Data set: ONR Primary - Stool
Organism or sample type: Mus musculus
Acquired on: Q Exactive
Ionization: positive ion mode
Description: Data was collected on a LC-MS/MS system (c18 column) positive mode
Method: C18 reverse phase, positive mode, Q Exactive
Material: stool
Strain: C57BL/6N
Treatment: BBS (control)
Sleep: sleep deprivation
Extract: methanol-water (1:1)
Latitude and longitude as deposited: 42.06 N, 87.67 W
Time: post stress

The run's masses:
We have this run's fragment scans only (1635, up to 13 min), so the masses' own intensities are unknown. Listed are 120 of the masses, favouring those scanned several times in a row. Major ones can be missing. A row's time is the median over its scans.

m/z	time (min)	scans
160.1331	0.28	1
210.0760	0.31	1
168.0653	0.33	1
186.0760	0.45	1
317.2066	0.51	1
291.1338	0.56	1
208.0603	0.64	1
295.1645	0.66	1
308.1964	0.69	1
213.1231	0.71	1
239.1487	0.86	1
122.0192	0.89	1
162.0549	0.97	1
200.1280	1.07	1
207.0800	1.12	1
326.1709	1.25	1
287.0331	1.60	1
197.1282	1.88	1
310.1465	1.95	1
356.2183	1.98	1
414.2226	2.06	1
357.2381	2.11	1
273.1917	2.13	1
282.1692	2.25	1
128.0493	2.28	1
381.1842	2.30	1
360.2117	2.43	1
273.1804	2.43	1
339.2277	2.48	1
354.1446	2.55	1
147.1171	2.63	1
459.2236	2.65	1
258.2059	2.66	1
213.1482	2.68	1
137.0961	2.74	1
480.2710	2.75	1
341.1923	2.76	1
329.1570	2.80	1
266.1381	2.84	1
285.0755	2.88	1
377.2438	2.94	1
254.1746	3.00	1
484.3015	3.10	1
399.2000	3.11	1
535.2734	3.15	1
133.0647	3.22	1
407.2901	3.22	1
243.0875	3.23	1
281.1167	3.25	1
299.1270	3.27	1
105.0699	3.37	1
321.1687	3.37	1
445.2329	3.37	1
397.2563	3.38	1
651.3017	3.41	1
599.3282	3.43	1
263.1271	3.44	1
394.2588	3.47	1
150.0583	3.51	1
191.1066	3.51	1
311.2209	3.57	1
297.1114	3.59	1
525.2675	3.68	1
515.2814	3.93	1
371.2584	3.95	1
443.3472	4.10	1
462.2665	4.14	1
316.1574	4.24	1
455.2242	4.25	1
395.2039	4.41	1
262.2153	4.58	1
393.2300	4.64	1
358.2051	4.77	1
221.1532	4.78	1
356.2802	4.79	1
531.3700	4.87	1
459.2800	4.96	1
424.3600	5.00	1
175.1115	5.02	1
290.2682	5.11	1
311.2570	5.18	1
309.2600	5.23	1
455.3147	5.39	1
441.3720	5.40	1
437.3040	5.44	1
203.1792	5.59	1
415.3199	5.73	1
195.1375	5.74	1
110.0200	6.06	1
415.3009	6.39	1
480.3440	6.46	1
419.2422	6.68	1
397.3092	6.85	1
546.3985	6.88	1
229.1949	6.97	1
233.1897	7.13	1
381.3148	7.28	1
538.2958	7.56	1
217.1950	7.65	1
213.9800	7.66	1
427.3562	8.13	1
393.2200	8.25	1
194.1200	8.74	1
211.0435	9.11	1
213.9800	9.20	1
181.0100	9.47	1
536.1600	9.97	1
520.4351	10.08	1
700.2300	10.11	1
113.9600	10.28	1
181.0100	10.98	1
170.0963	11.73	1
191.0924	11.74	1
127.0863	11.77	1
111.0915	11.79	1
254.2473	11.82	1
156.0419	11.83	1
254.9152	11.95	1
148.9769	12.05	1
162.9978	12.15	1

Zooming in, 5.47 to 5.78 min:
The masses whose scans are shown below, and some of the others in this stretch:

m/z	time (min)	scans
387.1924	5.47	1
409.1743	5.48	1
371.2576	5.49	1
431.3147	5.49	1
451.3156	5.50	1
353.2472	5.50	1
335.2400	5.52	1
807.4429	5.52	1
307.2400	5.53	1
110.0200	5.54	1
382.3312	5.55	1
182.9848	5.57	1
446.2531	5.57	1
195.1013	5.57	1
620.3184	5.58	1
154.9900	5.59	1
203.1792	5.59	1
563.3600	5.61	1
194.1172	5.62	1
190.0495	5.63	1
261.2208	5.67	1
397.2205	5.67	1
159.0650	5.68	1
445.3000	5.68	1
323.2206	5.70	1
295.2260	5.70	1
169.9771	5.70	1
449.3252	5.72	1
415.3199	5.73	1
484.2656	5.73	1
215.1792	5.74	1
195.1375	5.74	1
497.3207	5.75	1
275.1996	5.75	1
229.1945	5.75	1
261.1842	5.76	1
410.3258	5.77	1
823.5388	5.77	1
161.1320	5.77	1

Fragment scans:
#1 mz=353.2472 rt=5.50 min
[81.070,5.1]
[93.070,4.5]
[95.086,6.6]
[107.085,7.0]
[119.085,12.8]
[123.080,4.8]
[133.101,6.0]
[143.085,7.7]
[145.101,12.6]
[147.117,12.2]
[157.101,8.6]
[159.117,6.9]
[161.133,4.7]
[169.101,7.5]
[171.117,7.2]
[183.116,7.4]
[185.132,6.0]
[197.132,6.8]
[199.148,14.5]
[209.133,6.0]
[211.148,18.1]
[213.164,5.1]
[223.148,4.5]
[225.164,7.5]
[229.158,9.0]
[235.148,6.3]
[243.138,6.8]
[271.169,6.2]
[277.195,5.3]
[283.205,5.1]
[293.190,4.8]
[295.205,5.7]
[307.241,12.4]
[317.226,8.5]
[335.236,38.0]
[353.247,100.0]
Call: Composition C24H33O2+; not identified further. Confidence 1.00.
Peak formulas, by exact mass:
- m/z 353.247 C24H33O2+ (precursor)
- m/z 335.236 C24H31O+ (loss of H2O)
- m/z 317.226 C24H29+ (loss of 2 H2O)
- m/z 307.241 C23H31+ (loss of CH2O2)
- m/z 295.205 C21H27O+ (loss of C3H6O)
- m/z 293.190 C21H25O+ (loss of C3H8O)
- m/z 283.205 C20H27O+ (loss of C4H6O)
- m/z 277.195 C21H25+ (loss of C3H8O2)
- m/z 271.169 C18H23O2+ (loss of C6H10)
- m/z 243.138 C16H19O2+
- m/z 235.148 C18H19+
- m/z 229.158 C16H21O+
- m/z 225.164 C17H21+
- m/z 223.148 C17H19+
- m/z 213.164 C16H21+
- m/z 211.148 C16H19+
- m/z 209.133 C16H17+
- m/z 199.148 C15H19+
- m/z 197.132 C15H17+
- m/z 185.132 C14H17+
- m/z 183.116 C14H15+
- m/z 171.117 C13H15+
- m/z 169.101 C13H13+
- m/z 161.133 C12H17+
- m/z 159.117 C12H15+
- m/z 157.101 C12H13+
- m/z 147.117 C11H15+
- m/z 145.101 C11H13+
- m/z 143.085 C11H11+
- m/z 133.101 C10H13+
- m/z 123.080 C8H11O+
- m/z 119.085 C9H11+
- m/z 107.085 C8H11+
- m/z 95.086 C7H11+
- m/z 93.070 C7H9+
- m/z 81.070 C6H9+

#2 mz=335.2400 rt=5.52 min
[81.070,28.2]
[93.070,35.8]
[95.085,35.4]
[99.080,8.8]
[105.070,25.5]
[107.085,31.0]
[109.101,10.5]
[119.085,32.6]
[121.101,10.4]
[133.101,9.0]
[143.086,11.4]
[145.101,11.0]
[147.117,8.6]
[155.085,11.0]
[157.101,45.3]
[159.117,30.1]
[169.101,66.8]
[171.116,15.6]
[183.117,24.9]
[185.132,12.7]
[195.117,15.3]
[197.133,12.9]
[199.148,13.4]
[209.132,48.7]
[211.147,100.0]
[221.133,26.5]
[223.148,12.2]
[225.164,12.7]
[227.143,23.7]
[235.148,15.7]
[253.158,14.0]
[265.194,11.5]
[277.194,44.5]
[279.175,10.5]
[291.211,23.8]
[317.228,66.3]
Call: By mass alone: 159.117 C12H15+, 147.117 C11H15+, 145.101 C11H13+, 133.101 C10H13+, 121.101 C9H13+, 119.085 C9H11+, 109.101 C8H13+, 107.085 C8H11+, 105.070 C8H9+, 99.080 C6H11O+, 95.085 C7H11+, 93.070 C7H9+, 81.070 C6H9+.

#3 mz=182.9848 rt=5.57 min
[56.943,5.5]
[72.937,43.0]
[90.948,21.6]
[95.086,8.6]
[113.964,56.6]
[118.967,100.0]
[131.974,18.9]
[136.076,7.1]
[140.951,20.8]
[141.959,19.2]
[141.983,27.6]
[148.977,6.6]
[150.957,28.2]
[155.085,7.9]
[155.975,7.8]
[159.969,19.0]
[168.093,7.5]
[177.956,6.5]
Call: Reads as inorganic or metal-containing ion. Confidence 0.80.

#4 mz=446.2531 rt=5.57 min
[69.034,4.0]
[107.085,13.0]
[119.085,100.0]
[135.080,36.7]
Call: C25H36NO6+; most likely C25H32O6 as [M+NH4]+. No structure assigned. Confidence 0.88.
Peak formulas, by exact mass:
- m/z 135.080 C9H11O+
- m/z 119.085 C9H11+
- m/z 107.085 C8H11+
Structure candidates for C25H32O6 [M+NH4]+, most likely first:
- 13% Cc1ccc(C2OC(C(O)CO)C3OC(c4ccc(C)c(C)c4)OC(C)C3O2)cc1C
- 9% Cc1ccc(C2OC3COC(c4ccc(C(C)C)cc4)OC3C(C(O)CO)O2)cc1C
- 5% Cc1ccc(C2OCC3OC(c4ccc(C(C)C)cc4)OC(C(O)CO)C3O2)cc1C
- 73% something else

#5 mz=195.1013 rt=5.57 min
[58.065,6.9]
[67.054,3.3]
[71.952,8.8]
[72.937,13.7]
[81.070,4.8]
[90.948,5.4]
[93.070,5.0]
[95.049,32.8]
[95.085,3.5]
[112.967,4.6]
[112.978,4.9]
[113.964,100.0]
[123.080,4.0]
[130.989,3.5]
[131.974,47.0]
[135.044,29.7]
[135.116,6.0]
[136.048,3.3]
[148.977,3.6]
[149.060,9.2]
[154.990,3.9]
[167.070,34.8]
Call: C11H15O3+; most likely C11H14O3 as [M+H]+. No structure assigned. Much of the strong signal is not assigned to this ion.

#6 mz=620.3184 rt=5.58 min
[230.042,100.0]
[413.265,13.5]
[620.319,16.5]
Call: Ion formula probably C29H51NO11P+. Another ion of the same compound would help confirm this. Confidence 0.90.
Peak formulas, by exact mass:
- m/z 620.319 C29H51NO11P+ (precursor)
- m/z 413.265 C19H42O7P+
- m/z 230.042 C5H13NO7P+

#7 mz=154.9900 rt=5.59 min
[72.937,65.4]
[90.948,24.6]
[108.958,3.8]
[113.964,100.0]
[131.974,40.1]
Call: Reads as inorganic or metal-containing ion. Confidence 0.80.

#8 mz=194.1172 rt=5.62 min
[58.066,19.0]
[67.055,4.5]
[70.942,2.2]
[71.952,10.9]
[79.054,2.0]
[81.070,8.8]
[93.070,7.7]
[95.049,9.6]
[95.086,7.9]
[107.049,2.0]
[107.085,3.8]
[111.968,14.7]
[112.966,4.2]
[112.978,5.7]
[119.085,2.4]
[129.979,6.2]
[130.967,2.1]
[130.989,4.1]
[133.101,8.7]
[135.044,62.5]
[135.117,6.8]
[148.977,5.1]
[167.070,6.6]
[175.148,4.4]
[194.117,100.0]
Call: C11H16NO2+; most likely C11H16NO2 as [M]+. No structure assigned. Confidence 0.74.
Peak formulas, by exact mass:
- m/z 194.117 C11H16NO2+ (precursor)
- m/z 135.117 C10H15+ (loss of CHNO2)
- m/z 135.044 C8H7O2+ (loss of C3H9N)
- m/z 133.101 C10H13+ (loss of CH3NO2)
- m/z 107.085 C8H11+ (loss of C3H5NO2)
- m/z 95.086 C7H11+ (loss of C4H5NO2)
- m/z 95.049 C6H7O+ (loss of C5H9NO)
- m/z 93.070 C7H9+
- m/z 81.070 C6H9+
- m/z 67.055 C5H7+
- m/z 58.066 C3H8N+
Structure candidates for C11H16NO2 [M]+, most likely first:
- 48% (4-carboxyphenyl)methyl-trimethylazanium, C[N+](C)(C)Cc1ccc(C(=O)O)cc1
- 3% (3-carboxyphenyl)methyl-trimethylazanium, C[N+](C)(C)Cc1cccc(C(=O)O)c1
- 49% something else

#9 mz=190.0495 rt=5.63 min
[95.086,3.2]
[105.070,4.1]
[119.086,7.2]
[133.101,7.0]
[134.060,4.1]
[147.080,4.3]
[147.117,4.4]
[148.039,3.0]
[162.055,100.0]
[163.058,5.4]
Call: [M+H]+ of C10H7NO3; best candidate, uncertain: Kynurenic acid, O=C(O)c1cc(=O)c2ccccc2[nH]1. Confidence 0.56.
Peak formulas, by exact mass:
- m/z 162.055 C9H8NO2+ (loss of CO)
- m/z 134.060 C8H8NO+ (loss of C2O2)
Structure candidates for C10H7NO3 [M+H]+, most likely first:
- 56% Kynurenic acid, O=C(O)c1cc(=O)c2ccccc2[nH]1
- 44% something else

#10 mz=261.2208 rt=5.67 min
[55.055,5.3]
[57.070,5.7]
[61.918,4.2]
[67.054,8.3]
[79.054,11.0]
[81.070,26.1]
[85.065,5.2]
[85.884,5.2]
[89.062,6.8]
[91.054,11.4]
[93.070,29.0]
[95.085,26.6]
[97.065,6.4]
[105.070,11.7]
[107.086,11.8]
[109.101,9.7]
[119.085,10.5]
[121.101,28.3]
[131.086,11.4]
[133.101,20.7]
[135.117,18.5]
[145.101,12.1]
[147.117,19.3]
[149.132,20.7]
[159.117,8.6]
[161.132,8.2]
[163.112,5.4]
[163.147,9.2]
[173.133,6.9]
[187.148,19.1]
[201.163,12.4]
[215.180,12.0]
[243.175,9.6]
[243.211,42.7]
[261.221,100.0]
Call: A weak lead: FA 18:3, C18H30O2, [M+H-H2O]+. Confidence 0.53.
Peak formulas, by exact mass:
- m/z 261.221 C18H29O+ (precursor)
- m/z 243.211 C18H27+ (loss of H2O)
- m/z 215.180 C16H23+ (loss of C2H6O)
- m/z 201.163 C15H21+ (loss of C3H8O)
- m/z 187.148 C14H19+ (loss of C4H10O)
- m/z 173.133 C13H17+ (loss of C5H12O)
- m/z 163.147 C12H19+ (loss of C6H10O)
- m/z 163.112 C11H15O+ (loss of C7H14)
- m/z 161.132 C12H17+
- m/z 159.117 C12H15+
- m/z 149.132 C11H17+
- m/z 147.117 C11H15+
- m/z 145.101 C11H13+
- m/z 135.117 C10H15+
- m/z 133.101 C10H13+
- m/z 131.086 C10H11+
- m/z 121.101 C9H13+
- m/z 119.085 C9H11+
- m/z 109.101 C8H13+
- m/z 107.086 C8H11+
- m/z 105.070 C8H9+
- m/z 97.065 C6H9O+
- m/z 95.085 C7H11+
- m/z 93.070 C7H9+
- m/z 91.054 C7H7+
- m/z 85.065 C5H9O+
- m/z 81.070 C6H9+
- m/z 79.054 C6H7+
- m/z 67.054 C5H7+
- m/z 57.070 C4H9+
- m/z 55.055 C4H7+

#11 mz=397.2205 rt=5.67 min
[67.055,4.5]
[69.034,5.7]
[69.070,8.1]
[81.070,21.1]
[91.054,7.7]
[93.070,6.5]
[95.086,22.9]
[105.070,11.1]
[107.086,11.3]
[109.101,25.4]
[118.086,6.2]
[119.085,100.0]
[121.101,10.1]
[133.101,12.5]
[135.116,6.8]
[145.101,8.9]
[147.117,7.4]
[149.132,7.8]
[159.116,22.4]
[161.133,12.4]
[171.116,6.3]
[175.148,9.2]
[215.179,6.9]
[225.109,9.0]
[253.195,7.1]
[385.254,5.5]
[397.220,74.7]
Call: Composition C21H33O7+; not identified further. Confidence 1.00.
Peak formulas, by exact mass:
- m/z 397.220 C21H33O7+ (precursor)
- m/z 253.195 C19H25+
- m/z 215.179 C16H23+
- m/z 175.148 C13H19+
- m/z 171.116 C13H15+
- m/z 161.133 C12H17+
- m/z 159.116 C12H15+
- m/z 149.132 C11H17+
- m/z 147.117 C11H15+
- m/z 145.101 C11H13+
- m/z 135.116 C10H15+
- m/z 133.101 C10H13+
- m/z 121.101 C9H13+
- m/z 119.085 C9H11+
- m/z 109.101 C8H13+
- m/z 107.086 C8H11+
- m/z 105.070 C8H9+
- m/z 95.086 C7H11+
- m/z 93.070 C7H9+
- m/z 91.054 C7H7+
- m/z 81.070 C6H9+
- m/z 69.070 C5H9+
- m/z 69.034 C4H5O+
- m/z 67.055 C5H7+

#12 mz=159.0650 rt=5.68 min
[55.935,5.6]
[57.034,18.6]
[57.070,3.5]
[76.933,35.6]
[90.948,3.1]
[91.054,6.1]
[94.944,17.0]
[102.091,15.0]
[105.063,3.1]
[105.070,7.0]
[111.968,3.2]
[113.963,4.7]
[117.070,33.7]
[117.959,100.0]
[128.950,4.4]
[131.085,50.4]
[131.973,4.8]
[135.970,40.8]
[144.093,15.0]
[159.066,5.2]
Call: Reads as inorganic or metal-containing ion. A better scan would help confirm this. Confidence 0.78.

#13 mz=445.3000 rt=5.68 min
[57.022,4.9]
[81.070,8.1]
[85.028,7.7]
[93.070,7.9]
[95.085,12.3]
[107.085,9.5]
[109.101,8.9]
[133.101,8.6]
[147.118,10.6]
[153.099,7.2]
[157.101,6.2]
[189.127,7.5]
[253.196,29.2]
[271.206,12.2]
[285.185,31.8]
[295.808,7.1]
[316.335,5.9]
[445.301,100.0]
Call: By mass alone: 157.101 C12H13+, 133.101 C10H13+, 109.101 C8H13+, 107.085 C8H11+, 95.085 C7H11+, 93.070 C7H9+, 85.028 C4H5O2+, 81.070 C6H9+.

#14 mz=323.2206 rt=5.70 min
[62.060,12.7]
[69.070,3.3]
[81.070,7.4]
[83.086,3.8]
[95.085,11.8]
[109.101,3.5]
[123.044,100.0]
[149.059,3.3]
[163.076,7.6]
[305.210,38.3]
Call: Composition C19H31O4+; not identified further. Confidence 1.00.
Peak formulas, by exact mass:
- m/z 305.210 C19H29O3+ (loss of H2O)
- m/z 163.076 C10H11O2+
- m/z 123.044 C7H7O2+
- m/z 95.085 C7H11+
- m/z 81.070 C6H9+

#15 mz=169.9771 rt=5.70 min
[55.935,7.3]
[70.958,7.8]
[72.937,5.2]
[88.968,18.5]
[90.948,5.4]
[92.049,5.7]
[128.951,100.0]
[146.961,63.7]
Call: Reads as inorganic or metal-containing ion. Confidence 0.80.

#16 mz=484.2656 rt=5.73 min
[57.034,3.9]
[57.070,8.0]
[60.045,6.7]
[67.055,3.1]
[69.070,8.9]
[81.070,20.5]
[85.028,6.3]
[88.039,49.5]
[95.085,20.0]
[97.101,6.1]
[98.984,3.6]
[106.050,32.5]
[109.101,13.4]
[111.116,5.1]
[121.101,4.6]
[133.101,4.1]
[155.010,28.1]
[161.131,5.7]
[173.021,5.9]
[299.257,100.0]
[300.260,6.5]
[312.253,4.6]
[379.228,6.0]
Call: A weak lead: LPS 15:0, C21H42NO9P, [M+H]+. Confidence 0.63.
Peak formulas, by exact mass:
- m/z 312.253 C18H34NO3+
- m/z 299.257 C18H35O3+
- m/z 173.021 C3H10O6P+
- m/z 155.010 C3H8O5P+
- m/z 133.101 C10H13+
- m/z 121.101 C9H13+
- m/z 111.116 C8H15+
- m/z 109.101 C8H13+
- m/z 106.050 C3H8NO3+
- m/z 97.101 C7H13+
- m/z 95.085 C7H11+
- m/z 88.039 C3H6NO2+
- m/z 85.028 C4H5O2+
- m/z 81.070 C6H9+
- m/z 69.070 C5H9+
- m/z 60.045 C2H6NO+
- m/z 57.070 C4H9+

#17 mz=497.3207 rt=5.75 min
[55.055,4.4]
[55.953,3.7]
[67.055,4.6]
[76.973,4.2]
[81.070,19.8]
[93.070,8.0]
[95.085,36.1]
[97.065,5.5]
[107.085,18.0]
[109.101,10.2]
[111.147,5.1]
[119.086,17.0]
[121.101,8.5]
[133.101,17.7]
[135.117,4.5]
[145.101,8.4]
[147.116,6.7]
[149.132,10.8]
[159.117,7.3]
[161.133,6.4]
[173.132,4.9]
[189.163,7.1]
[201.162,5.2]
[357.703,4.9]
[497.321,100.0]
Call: By mass alone: 173.132 C13H17+, 161.133 C12H17+, 159.117 C12H15+, 149.132 C11H17+, 147.116 C11H15+, 145.101 C11H13+, 135.117 C10H15+, 133.101 C10H13+, 121.101 C9H13+, 119.086 C9H11+, 109.101 C8H13+, 107.085 C8H11+, 97.065 C6H9O+, 95.085 C7H11+, 93.070 C7H9+, 81.070 C6H9+, 67.055 C5H7+, 55.055 C4H7+. Formula candidates: C26H45N2O7+, score 0.44.

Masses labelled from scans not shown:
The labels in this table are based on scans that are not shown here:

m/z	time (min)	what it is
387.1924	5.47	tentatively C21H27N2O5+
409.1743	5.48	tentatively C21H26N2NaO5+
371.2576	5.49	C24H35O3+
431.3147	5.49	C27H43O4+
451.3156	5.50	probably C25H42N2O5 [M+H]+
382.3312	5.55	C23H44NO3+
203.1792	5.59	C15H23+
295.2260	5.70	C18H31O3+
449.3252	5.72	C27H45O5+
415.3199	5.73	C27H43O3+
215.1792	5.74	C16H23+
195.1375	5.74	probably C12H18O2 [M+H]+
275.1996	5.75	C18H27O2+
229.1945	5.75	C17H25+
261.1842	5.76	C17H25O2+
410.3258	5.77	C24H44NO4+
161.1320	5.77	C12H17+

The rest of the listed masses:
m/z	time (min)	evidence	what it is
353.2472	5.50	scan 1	C24H33O2+
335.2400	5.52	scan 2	unknown
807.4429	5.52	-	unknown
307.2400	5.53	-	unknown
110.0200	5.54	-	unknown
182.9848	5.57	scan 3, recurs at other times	probably an inorganic or metal-containing ion (perhaps background, or a peak's tail)
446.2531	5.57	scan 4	probably C25H32O6 [M+NH4]+
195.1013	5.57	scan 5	probably C11H14O3 [M+H]+ (the spectrum may be mixed)
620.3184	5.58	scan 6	tentatively C29H51NO11P+
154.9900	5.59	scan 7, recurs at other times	probably an inorganic or metal-containing ion (perhaps background, or a peak's tail)
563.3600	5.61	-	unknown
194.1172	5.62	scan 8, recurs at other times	probably C11H16NO2 [M]+ (perhaps background, or a peak's tail)
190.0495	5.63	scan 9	tentatively Kynurenic acid, C10H7NO3 [M+H]+
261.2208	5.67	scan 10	tentatively FA 18:3, C18H30O2 [M+H-H2O]+
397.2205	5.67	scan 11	C21H33O7+
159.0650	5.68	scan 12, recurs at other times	probably an inorganic or metal-containing ion (perhaps background, or a peak's tail)
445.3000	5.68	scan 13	unknown
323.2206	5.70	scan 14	C19H31O4+
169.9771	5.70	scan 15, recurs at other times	probably an inorganic or metal-containing ion (perhaps background, or a peak's tail)
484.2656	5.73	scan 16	tentatively LPS 15:0, C21H42NO9P [M+H]+
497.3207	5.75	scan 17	unknown
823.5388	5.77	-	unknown